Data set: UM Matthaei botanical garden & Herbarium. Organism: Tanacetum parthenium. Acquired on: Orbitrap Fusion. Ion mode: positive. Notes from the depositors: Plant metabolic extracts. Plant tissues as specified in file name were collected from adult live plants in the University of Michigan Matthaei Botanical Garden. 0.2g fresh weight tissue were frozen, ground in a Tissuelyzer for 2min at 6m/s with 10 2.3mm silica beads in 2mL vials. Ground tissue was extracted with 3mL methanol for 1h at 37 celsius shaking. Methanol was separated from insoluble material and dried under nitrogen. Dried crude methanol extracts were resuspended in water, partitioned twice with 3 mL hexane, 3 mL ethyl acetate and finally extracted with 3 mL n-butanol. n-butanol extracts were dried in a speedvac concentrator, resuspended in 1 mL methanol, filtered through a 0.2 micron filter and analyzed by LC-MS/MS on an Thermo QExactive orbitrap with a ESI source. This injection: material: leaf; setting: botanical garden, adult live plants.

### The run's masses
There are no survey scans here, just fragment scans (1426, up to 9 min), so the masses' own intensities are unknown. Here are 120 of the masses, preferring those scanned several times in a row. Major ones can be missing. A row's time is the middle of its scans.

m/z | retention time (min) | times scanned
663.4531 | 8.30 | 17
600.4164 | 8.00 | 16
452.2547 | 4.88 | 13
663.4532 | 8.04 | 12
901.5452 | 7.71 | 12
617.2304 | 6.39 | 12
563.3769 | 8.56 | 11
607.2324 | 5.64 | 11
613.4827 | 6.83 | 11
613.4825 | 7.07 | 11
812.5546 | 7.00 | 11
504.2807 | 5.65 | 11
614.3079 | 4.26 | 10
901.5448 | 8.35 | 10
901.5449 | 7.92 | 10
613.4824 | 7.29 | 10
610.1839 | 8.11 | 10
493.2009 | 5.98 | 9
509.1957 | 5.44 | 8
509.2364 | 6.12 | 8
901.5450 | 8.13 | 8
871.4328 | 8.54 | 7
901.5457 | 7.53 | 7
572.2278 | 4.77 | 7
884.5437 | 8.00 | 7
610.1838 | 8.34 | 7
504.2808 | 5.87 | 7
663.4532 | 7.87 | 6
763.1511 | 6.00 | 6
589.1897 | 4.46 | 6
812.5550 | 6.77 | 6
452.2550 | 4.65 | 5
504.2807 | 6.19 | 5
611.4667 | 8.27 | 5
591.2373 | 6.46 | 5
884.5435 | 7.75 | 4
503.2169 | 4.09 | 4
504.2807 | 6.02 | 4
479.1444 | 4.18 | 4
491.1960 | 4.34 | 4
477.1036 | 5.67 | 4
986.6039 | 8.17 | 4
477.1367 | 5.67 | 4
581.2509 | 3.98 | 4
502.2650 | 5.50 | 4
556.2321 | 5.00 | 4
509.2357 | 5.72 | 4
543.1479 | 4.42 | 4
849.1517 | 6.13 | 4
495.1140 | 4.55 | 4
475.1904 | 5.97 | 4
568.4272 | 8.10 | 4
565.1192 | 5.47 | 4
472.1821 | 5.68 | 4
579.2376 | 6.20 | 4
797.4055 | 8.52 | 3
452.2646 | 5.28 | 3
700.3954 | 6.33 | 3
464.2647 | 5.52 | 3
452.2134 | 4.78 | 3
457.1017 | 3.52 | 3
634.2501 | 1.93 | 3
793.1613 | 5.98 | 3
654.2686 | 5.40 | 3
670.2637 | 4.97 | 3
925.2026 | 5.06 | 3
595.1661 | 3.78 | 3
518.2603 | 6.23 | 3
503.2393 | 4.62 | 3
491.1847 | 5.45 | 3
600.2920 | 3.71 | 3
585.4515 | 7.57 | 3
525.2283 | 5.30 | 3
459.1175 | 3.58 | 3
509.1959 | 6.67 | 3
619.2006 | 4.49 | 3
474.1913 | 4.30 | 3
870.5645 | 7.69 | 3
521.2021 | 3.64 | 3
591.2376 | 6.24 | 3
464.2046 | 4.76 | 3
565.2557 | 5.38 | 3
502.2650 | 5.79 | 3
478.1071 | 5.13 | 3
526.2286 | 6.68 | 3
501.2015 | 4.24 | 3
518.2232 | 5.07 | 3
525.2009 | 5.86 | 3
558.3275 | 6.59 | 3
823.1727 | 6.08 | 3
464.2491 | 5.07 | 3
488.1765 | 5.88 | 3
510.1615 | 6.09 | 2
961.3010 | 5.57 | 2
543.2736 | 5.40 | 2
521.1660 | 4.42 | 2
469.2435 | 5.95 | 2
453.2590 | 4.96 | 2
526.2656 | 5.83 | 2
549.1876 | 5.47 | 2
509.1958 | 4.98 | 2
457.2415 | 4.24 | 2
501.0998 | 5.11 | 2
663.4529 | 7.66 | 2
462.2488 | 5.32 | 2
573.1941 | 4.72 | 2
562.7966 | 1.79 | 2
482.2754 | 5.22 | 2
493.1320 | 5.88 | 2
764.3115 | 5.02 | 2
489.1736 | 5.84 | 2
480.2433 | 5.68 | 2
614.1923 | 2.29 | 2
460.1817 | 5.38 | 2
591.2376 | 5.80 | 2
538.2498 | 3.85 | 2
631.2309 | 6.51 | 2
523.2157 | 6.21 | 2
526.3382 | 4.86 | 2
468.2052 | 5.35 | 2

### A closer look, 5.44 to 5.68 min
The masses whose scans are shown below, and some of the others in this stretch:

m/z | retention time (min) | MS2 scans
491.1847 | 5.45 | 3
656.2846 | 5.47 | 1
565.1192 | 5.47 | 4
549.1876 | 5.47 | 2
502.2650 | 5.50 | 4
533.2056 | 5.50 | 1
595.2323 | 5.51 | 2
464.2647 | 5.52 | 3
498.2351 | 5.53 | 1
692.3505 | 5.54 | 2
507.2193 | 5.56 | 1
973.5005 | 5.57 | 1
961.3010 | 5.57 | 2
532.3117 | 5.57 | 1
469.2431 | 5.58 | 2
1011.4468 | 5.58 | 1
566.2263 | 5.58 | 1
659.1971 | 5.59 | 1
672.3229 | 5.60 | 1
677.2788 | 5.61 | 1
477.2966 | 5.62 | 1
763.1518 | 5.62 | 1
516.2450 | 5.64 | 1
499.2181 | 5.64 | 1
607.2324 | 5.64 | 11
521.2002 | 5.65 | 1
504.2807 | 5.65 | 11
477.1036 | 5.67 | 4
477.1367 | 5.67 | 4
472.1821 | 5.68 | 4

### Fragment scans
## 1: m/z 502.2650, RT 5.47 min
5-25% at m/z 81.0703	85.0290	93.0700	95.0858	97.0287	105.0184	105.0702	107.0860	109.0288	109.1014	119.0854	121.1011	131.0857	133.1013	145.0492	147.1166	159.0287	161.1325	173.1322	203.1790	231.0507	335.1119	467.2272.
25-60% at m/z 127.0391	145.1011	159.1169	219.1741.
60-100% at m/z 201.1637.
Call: Likely formula C24H36O10 ([M+NH4]+, ion C24H40NO10+).
Peaks:
m/z 81.0703 C6H9+
m/z 85.0290 C4H5O2+
m/z 93.0700 C7H9+
m/z 95.0858 C7H11+
m/z 97.0287 C5H5O2+
m/z 105.0184 C3H5O4+
m/z 105.0702 C8H9+
m/z 107.0860 C8H11+
m/z 109.0288 C6H5O2+
m/z 109.1014 C8H13+
m/z 119.0854 C9H11+
m/z 121.1011 C9H13+
m/z 127.0391 C6H7O3+
m/z 131.0857 C10H11+
m/z 133.1013 C10H13+
m/z 145.0492 C6H9O4+
m/z 145.1011 C11H13+
m/z 147.1166 C11H15+
m/z 159.0287 C6H7O5+
m/z 159.1169 C12H15+
m/z 161.1325 C12H17+
m/z 173.1322 C13H17+
m/z 201.1637 C15H21+
m/z 203.1790 C15H23+
m/z 219.1741 C15H23O+
m/z 231.0507 C9H11O7+
m/z 467.2272 C24H35O9+ (loss of H2O + NH3)

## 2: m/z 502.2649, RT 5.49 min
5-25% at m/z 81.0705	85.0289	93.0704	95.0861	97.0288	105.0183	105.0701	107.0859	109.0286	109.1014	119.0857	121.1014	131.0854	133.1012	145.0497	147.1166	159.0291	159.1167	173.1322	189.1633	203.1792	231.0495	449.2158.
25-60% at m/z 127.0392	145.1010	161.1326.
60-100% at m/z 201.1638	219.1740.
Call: Likely formula C24H36O10 ([M+NH4]+, ion C24H40NO10+). Likely class: Prenol lipids.
Peaks:
m/z 81.0705 C6H9+
m/z 85.0289 C4H5O2+
m/z 93.0704 C7H9+
m/z 95.0861 C7H11+
m/z 97.0288 C5H5O2+
m/z 105.0183 C3H5O4+
m/z 105.0701 C8H9+
m/z 107.0859 C8H11+
m/z 109.0286 C6H5O2+
m/z 109.1014 C8H13+
m/z 119.0857 C9H11+
m/z 121.1014 C9H13+
m/z 127.0392 C6H7O3+
m/z 131.0854 C10H11+
m/z 133.1012 C10H13+
m/z 145.0497 C6H9O4+
m/z 145.1010 C11H13+
m/z 147.1166 C11H15+
m/z 159.0291 C6H7O5+
m/z 159.1167 C12H15+
m/z 161.1326 C12H17+
m/z 173.1322 C13H17+
m/z 189.1633 C14H21+
m/z 201.1638 C15H21+
m/z 203.1792 C15H23+
m/z 219.1740 C15H23O+
m/z 231.0495 C9H11O7+
m/z 449.2158 C24H33O8+ (loss of 2 H2O + NH3)

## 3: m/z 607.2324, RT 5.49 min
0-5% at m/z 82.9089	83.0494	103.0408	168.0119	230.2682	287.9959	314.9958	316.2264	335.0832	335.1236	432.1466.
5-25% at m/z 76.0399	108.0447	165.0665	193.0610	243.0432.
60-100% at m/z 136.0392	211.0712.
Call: Tentative composition C28H40NaO13+. This scan alone may not settle the call.

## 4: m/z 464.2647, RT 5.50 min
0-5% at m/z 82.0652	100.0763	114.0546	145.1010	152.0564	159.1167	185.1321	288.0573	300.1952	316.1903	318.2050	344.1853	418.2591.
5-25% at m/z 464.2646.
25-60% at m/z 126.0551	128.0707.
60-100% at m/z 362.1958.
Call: Tentative composition C25H38NO7+.
Peaks:
m/z 126.0551 C6H8NO2+
m/z 128.0707 C6H10NO2+
m/z 362.1958 C20H28NO5+
m/z 464.2646 C25H38NO7+ (precursor)
Possible structures for C25H37NO7 [M+H]+ (probability):
CC(C)(C)OC(=O)CC1CCCCCC=CC2CC2(C(=O)O)CC(=O)C2CC(O)CN2C1=O (12%)
not listed (88%)

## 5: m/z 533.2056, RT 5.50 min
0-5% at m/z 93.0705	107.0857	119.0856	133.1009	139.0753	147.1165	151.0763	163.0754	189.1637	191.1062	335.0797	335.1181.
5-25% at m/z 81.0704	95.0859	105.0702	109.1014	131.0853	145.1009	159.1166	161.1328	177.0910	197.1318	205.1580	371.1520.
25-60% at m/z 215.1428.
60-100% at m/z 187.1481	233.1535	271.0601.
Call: Candidate ion formulas, none certain: C24H37O11S+, score 0.15. Losses from the precursor: C6H10O5 to 371.1520. Fragments with one fitting formula: 161.1328 C12H17+, 159.1166 C12H15+, 145.1009 C11H13+, 131.0853 C10H11+, 109.1014 C8H13+, 105.0702 C8H9+, 95.0859 C7H11+, 81.0704 C6H9+.

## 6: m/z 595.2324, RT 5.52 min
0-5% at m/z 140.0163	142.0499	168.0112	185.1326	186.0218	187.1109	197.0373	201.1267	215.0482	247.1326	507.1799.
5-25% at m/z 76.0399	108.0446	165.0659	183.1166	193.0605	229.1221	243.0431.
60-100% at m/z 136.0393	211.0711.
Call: Fragments with one fitting formula: 108.0446 C6H6NO+, 76.0399 C2H6NO2+.

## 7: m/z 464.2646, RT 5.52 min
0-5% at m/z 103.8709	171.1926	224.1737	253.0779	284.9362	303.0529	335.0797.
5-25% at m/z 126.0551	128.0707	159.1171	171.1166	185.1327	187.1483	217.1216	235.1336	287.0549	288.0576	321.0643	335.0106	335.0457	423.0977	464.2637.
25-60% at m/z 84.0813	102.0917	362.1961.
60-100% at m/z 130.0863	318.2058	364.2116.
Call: Tentative composition C25H38NO7+.
Peaks:
m/z 84.0813 C5H10N+
m/z 102.0917 C5H12NO+
m/z 126.0551 C6H8NO2+
m/z 128.0707 C6H10NO2+
m/z 130.0863 C6H12NO2+
m/z 159.1171 C12H15+
m/z 171.1166 C13H15+
m/z 185.1327 C14H17+
m/z 187.1483 C14H19+
m/z 217.1216 C14H17O2+
m/z 235.1336 C14H19O3+
m/z 318.2058 C19H28NO3+
m/z 362.1961 C20H28NO5+
m/z 364.2116 C20H30NO5+
m/z 464.2637 C25H38NO7+ (precursor)

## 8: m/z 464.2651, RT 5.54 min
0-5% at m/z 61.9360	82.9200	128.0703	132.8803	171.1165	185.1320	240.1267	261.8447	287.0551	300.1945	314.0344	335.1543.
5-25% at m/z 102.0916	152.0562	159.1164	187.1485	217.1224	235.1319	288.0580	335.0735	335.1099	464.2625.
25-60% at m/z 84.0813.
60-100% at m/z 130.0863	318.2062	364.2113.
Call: Tentative composition C25H38NO7+.
Peaks:
m/z 84.0813 C5H10N+
m/z 102.0916 C5H12NO+
m/z 130.0863 C6H12NO2+
m/z 152.0562 C4H10NO5+
m/z 159.1164 C12H15+
m/z 171.1165 C13H15+
m/z 187.1485 C14H19+
m/z 217.1224 C14H17O2+
m/z 235.1319 C14H19O3+
m/z 300.1945 C19H26NO2+
m/z 318.2062 C19H28NO3+
m/z 364.2113 C20H30NO5+
m/z 464.2625 C25H38NO7+ (precursor)

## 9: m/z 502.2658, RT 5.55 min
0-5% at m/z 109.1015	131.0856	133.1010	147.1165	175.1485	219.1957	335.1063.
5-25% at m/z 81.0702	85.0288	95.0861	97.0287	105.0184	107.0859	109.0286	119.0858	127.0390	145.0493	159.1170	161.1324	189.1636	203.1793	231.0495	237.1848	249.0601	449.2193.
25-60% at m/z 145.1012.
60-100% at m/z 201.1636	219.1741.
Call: Likely formula C24H36O10 ([M+NH4]+, ion C24H40NO10+).
Peaks:
m/z 81.0702 C6H9+
m/z 85.0288 C4H5O2+
m/z 95.0861 C7H11+
m/z 97.0287 C5H5O2+
m/z 105.0184 C3H5O4+
m/z 107.0859 C8H11+
m/z 109.0286 C6H5O2+
m/z 109.1015 C8H13+
m/z 119.0858 C9H11+
m/z 127.0390 C6H7O3+
m/z 131.0856 C10H11+
m/z 133.1010 C10H13+
m/z 145.0493 C6H9O4+
m/z 145.1012 C11H13+
m/z 147.1165 C11H15+
m/z 159.1170 C12H15+
m/z 161.1324 C12H17+
m/z 175.1485 C13H19+
m/z 189.1636 C14H21+
m/z 201.1636 C15H21+
m/z 203.1793 C15H23+
m/z 219.1741 C15H23O+
m/z 219.1957 C12H27O3+
m/z 231.0495 C9H11O7+
m/z 237.1848 C15H25O2+
m/z 249.0601 C9H13O8+
m/z 449.2193 C24H33O8+ (loss of 2 H2O + NH3)

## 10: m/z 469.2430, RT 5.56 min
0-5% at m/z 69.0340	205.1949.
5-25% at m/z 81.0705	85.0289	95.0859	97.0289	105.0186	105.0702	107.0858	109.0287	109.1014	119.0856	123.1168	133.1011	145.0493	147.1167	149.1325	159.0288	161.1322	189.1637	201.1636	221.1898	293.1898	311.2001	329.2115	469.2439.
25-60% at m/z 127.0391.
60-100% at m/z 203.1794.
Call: Composition C24H37O9+; not identified further.
Peaks:
m/z 69.0340 C4H5O+
m/z 81.0705 C6H9+
m/z 85.0289 C4H5O2+
m/z 95.0859 C7H11+
m/z 97.0289 C5H5O2+
m/z 105.0186 C3H5O4+
m/z 105.0702 C8H9+
m/z 107.0858 C8H11+
m/z 109.0287 C6H5O2+
m/z 109.1014 C8H13+
m/z 119.0856 C9H11+
m/z 123.1168 C9H15+
m/z 127.0391 C6H7O3+
m/z 133.1011 C10H13+
m/z 145.0493 C6H9O4+
m/z 147.1167 C11H15+
m/z 149.1325 C11H17+
m/z 159.0288 C6H7O5+
m/z 161.1322 C12H17+
m/z 189.1637 C14H21+
m/z 201.1636 C15H21+
m/z 203.1794 C15H23+
m/z 205.1949 C15H25+
m/z 221.1898 C15H25O+
m/z 293.1898 C21H25O+
m/z 311.2001 C21H27O2+
m/z 329.2115 C21H29O3+
m/z 469.2439 C24H37O9+ (precursor)

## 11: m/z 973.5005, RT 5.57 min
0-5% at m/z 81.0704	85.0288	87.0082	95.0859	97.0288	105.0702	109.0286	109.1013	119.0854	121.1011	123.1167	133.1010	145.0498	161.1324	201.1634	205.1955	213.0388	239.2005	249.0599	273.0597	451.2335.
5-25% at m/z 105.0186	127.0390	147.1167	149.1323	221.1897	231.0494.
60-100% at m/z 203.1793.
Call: Composition C48H77O20+; not identified further.
Peaks:
m/z 85.0288 C4H5O2+
m/z 105.0186 C3H5O4+
m/z 127.0390 C6H7O3+
m/z 147.1167 C11H15+
m/z 149.1323 C11H17+
m/z 203.1793 C15H23+
m/z 221.1897 C15H25O+
m/z 231.0494 C9H11O7+

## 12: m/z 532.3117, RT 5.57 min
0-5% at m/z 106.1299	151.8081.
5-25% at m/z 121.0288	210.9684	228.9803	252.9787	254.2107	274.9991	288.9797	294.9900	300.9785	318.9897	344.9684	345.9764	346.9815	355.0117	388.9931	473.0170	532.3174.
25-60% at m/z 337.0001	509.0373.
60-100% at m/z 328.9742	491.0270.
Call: Composition C26H46NO10+; not identified further. This scan alone may not settle the call. Much of the strong signal is not assigned to this ion.

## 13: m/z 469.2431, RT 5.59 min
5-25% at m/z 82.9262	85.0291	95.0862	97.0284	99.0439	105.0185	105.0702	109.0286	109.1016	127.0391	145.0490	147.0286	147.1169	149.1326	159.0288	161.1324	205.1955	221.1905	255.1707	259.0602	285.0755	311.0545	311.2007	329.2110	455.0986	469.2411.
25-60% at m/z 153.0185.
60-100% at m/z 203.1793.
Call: Composition C24H37O9+; not identified further.
Peaks:
m/z 85.0291 C4H5O2+
m/z 95.0862 C7H11+
m/z 97.0284 C5H5O2+
m/z 99.0439 C5H7O2+
m/z 105.0185 C3H5O4+
m/z 105.0702 C8H9+
m/z 109.0286 C6H5O2+
m/z 109.1016 C8H13+
m/z 127.0391 C6H7O3+
m/z 145.0490 C6H9O4+
m/z 147.0286 C5H7O5+
m/z 147.1169 C11H15+
m/z 149.1326 C11H17+
m/z 153.0185 C7H5O4+
m/z 159.0288 C6H7O5+
m/z 161.1324 C12H17+
m/z 203.1793 C15H23+
m/z 205.1955 C15H25+
m/z 221.1905 C15H25O+
m/z 311.2007 C21H27O2+
m/z 329.2110 C21H29O3+
m/z 469.2411 C24H37O9+ (precursor)

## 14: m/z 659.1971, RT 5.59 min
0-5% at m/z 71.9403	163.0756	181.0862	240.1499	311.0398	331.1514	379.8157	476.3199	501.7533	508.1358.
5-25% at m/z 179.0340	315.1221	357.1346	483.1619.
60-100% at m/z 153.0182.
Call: Candidate ion formulas, none certain: C24H39N2O17S+, score 0.08.

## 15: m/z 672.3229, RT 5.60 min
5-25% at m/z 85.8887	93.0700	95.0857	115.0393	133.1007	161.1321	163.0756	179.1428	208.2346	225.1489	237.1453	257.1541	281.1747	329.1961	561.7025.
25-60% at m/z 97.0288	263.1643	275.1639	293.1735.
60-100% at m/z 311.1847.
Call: Tentative composition C32H50NO14+.
Peaks:
m/z 93.0700 C7H9+
m/z 95.0857 C7H11+
m/z 97.0288 C5H5O2+
m/z 115.0393 C5H7O3+
m/z 133.1007 C10H13+
m/z 161.1321 C12H17+
m/z 163.0756 C10H11O2+
m/z 179.1428 C12H19O+
m/z 225.1489 C13H21O3+
m/z 257.1541 C17H21O2+
m/z 263.1643 C16H23O3+
m/z 275.1639 C17H23O3+
m/z 281.1747 C16H25O4+
m/z 293.1735 C17H25O4+
m/z 311.1847 C17H27O5+
m/z 329.1961 C17H29O6+

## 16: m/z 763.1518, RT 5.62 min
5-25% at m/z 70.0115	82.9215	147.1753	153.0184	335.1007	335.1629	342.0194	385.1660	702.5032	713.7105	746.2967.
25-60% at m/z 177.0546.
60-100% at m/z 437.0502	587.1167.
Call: Likely formula C37H30O18 ([M+H]+, ion C37H31O18+). Likely class: Flavonoids.
Peaks:
m/z 153.0184 C7H5O4+
m/z 177.0546 C10H9O3+
m/z 335.1629 C22H23O3+
m/z 437.0502 C22H13O10+
m/z 587.1167 C31H23O12+

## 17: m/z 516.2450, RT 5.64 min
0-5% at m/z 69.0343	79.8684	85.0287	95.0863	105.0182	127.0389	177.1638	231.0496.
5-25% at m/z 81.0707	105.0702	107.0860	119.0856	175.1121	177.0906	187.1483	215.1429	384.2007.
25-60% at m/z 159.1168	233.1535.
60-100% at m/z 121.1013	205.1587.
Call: Likely formula C24H34O11 ([M+NH4]+, ion C24H38NO11+).
Peaks:
m/z 81.0707 C6H9+
m/z 105.0182 C3H5O4+
m/z 105.0702 C8H9+
m/z 107.0860 C8H11+
m/z 119.0856 C9H11+
m/z 121.1013 C9H13+
m/z 127.0389 C6H7O3+
m/z 159.1168 C12H15+
m/z 175.1121 C12H15O+
m/z 177.0906 C11H13O2+
m/z 177.1638 C13H21+
m/z 187.1483 C14H19+
m/z 205.1587 C14H21O+
m/z 215.1429 C15H19O+
m/z 233.1535 C15H21O2+
m/z 384.2007 C19H30NO7+

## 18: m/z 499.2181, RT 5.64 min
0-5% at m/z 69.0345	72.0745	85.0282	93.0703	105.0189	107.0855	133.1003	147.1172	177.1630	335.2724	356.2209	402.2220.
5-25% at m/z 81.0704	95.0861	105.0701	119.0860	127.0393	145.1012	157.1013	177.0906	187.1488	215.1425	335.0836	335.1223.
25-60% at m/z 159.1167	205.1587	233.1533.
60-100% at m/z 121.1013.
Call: Elutes with scan 17, and together they fit one molecule, C24H34O11, as [M+NH4]+ there and [M+H]+ here. The ion is then C24H35O11+.
Peaks:
m/z 69.0345 C4H5O+
m/z 81.0704 C6H9+
m/z 93.0703 C7H9+
m/z 95.0861 C7H11+
m/z 105.0701 C8H9+
m/z 107.0855 C8H11+
m/z 119.0860 C9H11+
m/z 121.1013 C9H13+
m/z 127.0393 C6H7O3+
m/z 145.1012 C11H13+
m/z 157.1013 C12H13+
m/z 159.1167 C12H15+
m/z 177.0906 C11H13O2+
m/z 177.1630 C13H21+
m/z 187.1488 C14H19+
m/z 205.1587 C14H21O+
m/z 215.1425 C15H19O+
m/z 233.1533 C15H21O2+

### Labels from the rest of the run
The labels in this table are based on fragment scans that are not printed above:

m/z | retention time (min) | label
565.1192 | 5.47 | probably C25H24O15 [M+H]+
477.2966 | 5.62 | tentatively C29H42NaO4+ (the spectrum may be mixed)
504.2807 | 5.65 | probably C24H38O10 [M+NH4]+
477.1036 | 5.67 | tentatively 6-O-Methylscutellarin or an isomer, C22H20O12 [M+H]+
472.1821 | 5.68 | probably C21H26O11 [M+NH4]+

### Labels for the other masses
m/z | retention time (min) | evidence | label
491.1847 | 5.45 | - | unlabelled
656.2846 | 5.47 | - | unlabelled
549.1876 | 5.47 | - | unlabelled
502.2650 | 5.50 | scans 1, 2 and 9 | probably C24H36O10 [M+NH4]+
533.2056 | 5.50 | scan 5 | unlabelled
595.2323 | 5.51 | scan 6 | unlabelled
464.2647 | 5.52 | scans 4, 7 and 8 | tentatively C25H38NO7+
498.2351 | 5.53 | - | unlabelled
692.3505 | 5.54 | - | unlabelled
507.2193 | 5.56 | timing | probably [M+Na]+ of the molecule that gives 502.2650 (C24H36O10)
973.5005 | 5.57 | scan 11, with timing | probably [2M+H]+ of the molecule that gives 504.2807 (C24H38O10)
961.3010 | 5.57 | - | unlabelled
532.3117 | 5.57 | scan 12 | probably C26H46NO10+ (the spectrum may be mixed)
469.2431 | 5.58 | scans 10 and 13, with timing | probably [M+H-H2O]+ of the molecule that gives 504.2807 (C24H38O10)
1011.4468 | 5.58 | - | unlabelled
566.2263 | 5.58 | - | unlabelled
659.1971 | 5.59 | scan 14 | unlabelled
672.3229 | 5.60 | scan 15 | tentatively C32H50NO14+
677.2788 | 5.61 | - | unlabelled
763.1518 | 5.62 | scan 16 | probably C37H30O18 [M+H]+
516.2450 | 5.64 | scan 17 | probably C24H34O11 [M+NH4]+
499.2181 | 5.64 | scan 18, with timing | probably [M+H]+ of the molecule that gives 516.2450 (C24H34O11)
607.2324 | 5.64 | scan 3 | tentatively C28H40NaO13+
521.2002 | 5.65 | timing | probably [M+Na]+ of the molecule that gives 516.2450 (C24H34O11)
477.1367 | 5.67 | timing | probably [M+Na]+ of the molecule that gives 472.1821 (C21H26O11)

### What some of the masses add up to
- At 5.50 min, 2 masses probably come from one molecule, C24H36O10: 502.2650 [M+NH4]+ and 507.2193 [M+Na]+.
- At 5.64 min, 3 masses probably come from one molecule, C24H34O11: 516.2450 [M+NH4]+, 499.2181 [M+H]+ and 521.2002 [M+Na]+.
- At 5.65 min, 3 masses probably come from one molecule, C24H38O10: 504.2807 [M+NH4]+, 469.2431 [M+H-H2O]+ and 973.5005 [2M+H]+.
- At 5.68 min, 2 masses probably come from one molecule, C21H26O11: 472.1821 [M+NH4]+ and 477.1367 [M+Na]+.